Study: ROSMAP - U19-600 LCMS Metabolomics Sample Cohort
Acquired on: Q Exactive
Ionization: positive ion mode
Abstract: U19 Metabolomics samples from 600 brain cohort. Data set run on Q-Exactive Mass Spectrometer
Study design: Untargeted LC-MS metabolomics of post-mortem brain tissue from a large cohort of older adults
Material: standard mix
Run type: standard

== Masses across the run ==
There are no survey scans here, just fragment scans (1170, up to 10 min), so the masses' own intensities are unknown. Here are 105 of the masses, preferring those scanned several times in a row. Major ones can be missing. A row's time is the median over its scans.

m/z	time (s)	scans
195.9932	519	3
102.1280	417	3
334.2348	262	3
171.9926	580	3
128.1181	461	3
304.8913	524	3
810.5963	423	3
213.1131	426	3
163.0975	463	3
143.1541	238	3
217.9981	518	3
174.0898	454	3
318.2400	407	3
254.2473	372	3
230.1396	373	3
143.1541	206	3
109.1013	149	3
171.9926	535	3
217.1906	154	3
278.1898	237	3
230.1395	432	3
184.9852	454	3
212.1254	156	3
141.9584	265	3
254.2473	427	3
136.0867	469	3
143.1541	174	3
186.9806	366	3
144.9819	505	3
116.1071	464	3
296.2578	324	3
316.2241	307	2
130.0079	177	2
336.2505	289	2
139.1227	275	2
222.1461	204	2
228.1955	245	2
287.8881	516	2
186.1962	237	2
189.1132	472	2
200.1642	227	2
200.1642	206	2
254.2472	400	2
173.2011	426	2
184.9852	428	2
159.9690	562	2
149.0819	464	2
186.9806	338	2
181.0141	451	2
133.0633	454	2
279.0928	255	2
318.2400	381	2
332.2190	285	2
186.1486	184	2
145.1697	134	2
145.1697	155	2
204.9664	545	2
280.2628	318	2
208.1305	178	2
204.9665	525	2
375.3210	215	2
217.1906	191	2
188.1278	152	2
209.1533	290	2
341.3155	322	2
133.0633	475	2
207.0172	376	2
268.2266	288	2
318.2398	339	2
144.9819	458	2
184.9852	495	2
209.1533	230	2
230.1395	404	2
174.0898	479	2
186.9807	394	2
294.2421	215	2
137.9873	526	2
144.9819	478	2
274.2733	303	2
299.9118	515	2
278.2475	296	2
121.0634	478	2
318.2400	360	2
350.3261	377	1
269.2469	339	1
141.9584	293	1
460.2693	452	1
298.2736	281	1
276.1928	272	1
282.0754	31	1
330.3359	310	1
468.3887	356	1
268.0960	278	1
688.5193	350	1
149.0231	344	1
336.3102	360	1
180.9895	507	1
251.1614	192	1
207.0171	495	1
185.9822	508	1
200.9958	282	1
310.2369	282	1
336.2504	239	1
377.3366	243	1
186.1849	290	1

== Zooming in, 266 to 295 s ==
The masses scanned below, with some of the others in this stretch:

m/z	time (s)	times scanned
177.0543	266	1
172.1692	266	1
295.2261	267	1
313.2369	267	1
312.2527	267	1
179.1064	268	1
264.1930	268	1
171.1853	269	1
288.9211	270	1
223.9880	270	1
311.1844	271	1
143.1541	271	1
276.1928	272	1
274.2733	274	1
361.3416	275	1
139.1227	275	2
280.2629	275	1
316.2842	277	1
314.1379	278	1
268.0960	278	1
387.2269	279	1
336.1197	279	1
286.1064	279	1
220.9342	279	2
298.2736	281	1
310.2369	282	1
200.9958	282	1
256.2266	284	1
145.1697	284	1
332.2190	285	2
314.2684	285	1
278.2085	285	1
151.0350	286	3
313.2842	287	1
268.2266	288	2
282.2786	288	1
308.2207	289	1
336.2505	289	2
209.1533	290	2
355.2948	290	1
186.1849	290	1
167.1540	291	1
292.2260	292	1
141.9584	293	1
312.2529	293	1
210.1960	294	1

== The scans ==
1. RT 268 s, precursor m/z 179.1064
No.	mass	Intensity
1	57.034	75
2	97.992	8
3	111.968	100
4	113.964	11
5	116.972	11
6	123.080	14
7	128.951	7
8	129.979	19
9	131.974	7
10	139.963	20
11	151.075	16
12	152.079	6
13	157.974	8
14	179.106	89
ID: The ion is C11H15O2+. This scan alone may not settle the call.

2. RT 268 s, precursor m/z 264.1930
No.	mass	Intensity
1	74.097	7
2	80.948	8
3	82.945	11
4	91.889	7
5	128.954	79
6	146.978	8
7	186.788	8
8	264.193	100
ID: Likely inorganic or metal-containing ion. Confidence 0.80.

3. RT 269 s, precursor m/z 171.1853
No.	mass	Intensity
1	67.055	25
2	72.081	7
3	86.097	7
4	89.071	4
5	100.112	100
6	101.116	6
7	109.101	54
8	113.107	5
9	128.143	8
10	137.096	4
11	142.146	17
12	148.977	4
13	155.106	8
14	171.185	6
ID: Likely formula C10H22N2 ([M+H]+, ion C10H23N2+). Confidence 0.84.
Peaks:
171.185 = precursor
128.143 = C8H18N+
113.107 = C6H13N2+
100.112 = C6H14N+
86.097 = C5H12N+
72.081 = C4H10N+
67.055 = C5H7+

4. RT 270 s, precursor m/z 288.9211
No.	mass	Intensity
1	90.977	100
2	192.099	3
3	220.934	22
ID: Likely inorganic or metal-containing ion. Confidence 0.65.

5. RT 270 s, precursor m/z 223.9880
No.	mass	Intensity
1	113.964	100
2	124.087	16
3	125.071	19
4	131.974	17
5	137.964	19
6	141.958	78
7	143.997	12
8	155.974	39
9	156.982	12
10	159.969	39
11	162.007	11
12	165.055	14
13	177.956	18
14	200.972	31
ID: Likely inorganic or metal-containing ion. Confidence 0.80.

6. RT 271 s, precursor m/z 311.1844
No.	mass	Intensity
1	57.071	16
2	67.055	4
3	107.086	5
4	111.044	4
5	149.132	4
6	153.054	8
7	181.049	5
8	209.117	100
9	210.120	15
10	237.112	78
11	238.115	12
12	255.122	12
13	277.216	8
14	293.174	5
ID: Likely formula C17H26O5 ([M+H]+, ion C17H27O5+). Confidence 0.79.
Peaks:
293.174 = C17H25O4+
255.122 = C13H19O5+
237.112 = C13H17O4+
209.117 = C12H17O3+
181.049 = C9H9O4+
153.054 = C8H9O3+
149.132 = C11H17+
111.044 = C6H7O2+
107.086 = C8H11+
67.055 = C5H7+
57.071 = C4H9+

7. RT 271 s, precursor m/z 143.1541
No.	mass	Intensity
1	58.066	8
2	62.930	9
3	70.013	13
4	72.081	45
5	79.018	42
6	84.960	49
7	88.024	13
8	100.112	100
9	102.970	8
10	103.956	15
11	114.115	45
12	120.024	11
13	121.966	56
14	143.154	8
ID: Likely formula C8H18N2 ([M+H]+, ion C8H19N2+). Much of the strong signal is not assigned to this ion.

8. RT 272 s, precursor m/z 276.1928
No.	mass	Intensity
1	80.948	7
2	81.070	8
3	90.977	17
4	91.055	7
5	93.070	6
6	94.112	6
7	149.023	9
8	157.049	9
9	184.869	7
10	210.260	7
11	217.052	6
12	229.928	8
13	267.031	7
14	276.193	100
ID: The ion is C15H27NNaO2+. Another ion of the same compound would help confirm this.

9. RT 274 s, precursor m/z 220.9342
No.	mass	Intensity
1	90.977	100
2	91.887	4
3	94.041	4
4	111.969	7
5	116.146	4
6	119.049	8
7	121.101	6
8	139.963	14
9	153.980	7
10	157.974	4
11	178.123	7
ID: Likely inorganic or metal-containing ion. Confidence 0.80.

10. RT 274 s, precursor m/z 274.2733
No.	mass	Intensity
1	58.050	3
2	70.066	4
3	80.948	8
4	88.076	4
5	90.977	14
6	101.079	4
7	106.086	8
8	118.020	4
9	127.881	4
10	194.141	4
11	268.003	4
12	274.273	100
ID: The ion is C16H36NO2+.

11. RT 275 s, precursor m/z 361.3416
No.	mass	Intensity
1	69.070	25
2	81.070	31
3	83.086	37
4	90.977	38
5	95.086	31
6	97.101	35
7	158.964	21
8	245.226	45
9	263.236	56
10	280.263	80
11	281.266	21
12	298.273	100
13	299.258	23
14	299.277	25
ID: Small ions: 97.101 C7H13+, 95.086 C7H11+, 83.086 C6H11+, 81.070 C6H9+, 69.070 C5H9+. Tentative formulas, best first: C20H45N2O3+ 0.39.

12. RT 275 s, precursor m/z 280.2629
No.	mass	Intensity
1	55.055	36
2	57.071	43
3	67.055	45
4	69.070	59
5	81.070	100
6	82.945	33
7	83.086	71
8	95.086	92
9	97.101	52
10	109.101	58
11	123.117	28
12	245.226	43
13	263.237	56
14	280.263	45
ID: Tentatively the lipid FA 18:2 amide (C18H33NO, [M+H]+). Confidence 0.66.
Peaks:
280.263 = precursor
263.237 = C18H31O+
245.226 = C18H29+
123.117 = C9H15+
109.101 = C8H13+
97.101 = C7H13+
95.086 = C7H11+
83.086 = C6H11+
81.070 = C6H9+
69.070 = C5H9+
67.055 = C5H7+
57.071 = C4H9+
55.055 = C4H7+

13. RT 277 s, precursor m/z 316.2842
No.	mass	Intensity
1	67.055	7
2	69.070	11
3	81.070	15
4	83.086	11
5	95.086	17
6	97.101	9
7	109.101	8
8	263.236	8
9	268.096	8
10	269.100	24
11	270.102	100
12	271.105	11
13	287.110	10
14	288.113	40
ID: Likely formula C18H34O3 ([M+NH4]+, ion C18H38NO3+). Much of the strong signal is not assigned to this ion.

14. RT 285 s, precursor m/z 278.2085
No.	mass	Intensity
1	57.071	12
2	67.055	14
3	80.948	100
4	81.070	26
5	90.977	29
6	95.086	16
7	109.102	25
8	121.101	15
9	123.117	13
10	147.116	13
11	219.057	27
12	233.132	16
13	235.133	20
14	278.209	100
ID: The ion is C15H29NNaO2+. Another ion of the same compound would help confirm this.

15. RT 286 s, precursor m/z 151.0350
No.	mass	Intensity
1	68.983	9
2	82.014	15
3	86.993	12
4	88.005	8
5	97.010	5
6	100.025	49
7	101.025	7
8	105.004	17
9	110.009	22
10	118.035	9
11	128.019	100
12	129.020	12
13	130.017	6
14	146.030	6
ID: Likely magnesium adduct ion: MgC5H7N2O2+. Confidence 0.79.

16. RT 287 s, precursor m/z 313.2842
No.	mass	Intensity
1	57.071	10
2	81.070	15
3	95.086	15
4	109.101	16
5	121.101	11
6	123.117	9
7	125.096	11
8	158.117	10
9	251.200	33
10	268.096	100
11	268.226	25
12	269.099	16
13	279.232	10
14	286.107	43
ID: Best ion formula, uncertain: C18H37N2O2+. Another ion of the same compound would help confirm this. Much of the strong signal is not assigned to this ion.

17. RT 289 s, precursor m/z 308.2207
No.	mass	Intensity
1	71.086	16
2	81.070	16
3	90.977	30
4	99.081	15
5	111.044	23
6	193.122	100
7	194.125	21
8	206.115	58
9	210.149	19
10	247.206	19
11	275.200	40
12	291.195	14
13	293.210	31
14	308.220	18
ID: Best ion formula, uncertain: C18H30NO3+. This scan alone may not settle the call. Confidence 0.75.
Peaks:
308.220 = precursor
291.195 = C18H27O3+
247.206 = C17H27O+
210.149 = C12H20NO2+
193.122 = C12H17O2+
111.044 = C6H7O2+
99.081 = C6H11O+
81.070 = C6H9+
71.086 = C5H11+

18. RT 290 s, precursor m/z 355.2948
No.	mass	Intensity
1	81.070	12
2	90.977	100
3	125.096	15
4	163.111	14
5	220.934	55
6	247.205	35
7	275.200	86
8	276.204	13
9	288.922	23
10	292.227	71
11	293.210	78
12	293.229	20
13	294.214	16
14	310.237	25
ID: Best ion formula, uncertain: C20H39N2O3+. Another ion of the same compound would help confirm this. Much of the strong signal is not assigned to this ion.

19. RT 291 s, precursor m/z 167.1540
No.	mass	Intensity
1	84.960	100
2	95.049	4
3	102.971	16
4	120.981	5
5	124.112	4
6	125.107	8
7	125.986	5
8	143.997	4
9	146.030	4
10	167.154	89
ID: Best ion formula, uncertain: C10H19N2+. This spectrum alone may not be enough to confirm it. Much of the strong signal is not assigned to this ion.

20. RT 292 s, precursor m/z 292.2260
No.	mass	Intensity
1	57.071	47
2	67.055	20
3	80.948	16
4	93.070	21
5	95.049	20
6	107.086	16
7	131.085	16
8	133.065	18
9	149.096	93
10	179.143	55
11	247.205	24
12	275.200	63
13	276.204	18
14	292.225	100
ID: Mass differences fit NH3 to 275.200, CH3NO to 247.205. Small ions: 149.096 C10H13O+, 131.085 C10H11+, 107.086 C8H11+, 95.049 C6H7O+, 93.070 C7H9+.

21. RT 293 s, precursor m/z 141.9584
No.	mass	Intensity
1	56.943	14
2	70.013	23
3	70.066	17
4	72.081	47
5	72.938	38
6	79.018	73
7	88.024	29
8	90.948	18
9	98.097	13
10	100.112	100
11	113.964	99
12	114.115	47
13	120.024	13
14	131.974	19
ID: Likely iron adduct ion: FeC3H4NO2+. This scan alone may not settle the call. Confidence 0.95.

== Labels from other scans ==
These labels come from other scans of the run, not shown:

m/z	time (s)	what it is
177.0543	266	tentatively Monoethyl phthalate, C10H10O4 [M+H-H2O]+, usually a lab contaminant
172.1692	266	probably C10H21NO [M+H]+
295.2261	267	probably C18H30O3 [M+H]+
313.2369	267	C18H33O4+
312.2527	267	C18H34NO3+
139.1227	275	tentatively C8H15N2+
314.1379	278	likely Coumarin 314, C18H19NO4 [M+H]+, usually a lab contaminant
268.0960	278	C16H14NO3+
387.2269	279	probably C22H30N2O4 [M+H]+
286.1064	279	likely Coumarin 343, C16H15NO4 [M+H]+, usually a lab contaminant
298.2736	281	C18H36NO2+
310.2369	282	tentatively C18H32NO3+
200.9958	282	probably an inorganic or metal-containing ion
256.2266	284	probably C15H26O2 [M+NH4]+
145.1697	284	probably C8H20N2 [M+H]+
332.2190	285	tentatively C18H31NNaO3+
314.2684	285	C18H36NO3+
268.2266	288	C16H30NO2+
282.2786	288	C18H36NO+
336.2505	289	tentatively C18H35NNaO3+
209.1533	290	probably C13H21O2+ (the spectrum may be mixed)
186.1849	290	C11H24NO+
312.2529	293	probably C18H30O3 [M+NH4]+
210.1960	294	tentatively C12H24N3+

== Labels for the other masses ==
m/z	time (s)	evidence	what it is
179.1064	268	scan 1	probably C11H15O2+
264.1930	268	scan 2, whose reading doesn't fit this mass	unknown
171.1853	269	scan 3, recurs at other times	probably C10H22N2 [M+H]+ (perhaps background, or a peak's tail)
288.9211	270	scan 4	probably an inorganic or metal-containing ion
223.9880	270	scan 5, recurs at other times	probably an inorganic or metal-containing ion (perhaps background, or a peak's tail)
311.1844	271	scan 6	probably C17H26O5 [M+H]+
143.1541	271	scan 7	probably C8H18N2 [M+H]+ (the spectrum may be mixed)
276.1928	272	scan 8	probably C15H27NNaO2+
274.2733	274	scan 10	probably C16H36NO2+
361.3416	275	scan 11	unknown
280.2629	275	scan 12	tentatively FA 18:2 amide, C18H33NO [M+H]+
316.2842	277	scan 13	probably C18H34O3 [M+NH4]+ (the spectrum may be mixed)
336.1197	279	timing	probably [M+Na]+ of the molecule that gives 314.1379 (likely Coumarin 314), usually a lab contaminant
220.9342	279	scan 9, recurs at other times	probably an inorganic or metal-containing ion (perhaps background, or a peak's tail)
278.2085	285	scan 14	probably C15H29NNaO2+
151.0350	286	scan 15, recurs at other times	probably a magnesium adduct ion (perhaps background, or a peak's tail)
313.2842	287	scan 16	tentatively C18H37N2O2+ (the spectrum may be mixed)
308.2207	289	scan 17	tentatively C18H30NO3+
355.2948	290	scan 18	tentatively C20H39N2O3+ (the spectrum may be mixed)
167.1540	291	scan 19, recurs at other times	tentatively C10H19N2+ (the spectrum may be mixed) (perhaps background, or a peak's tail)
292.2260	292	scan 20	unknown
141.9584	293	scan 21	probably an iron adduct ion

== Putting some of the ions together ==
- At 278 s, 2 masses probably come from one molecule, likely Coumarin 314 (C18H19NO4), usually a lab contaminant: 314.1379 [M+H]+ and 336.1197 [M+Na]+.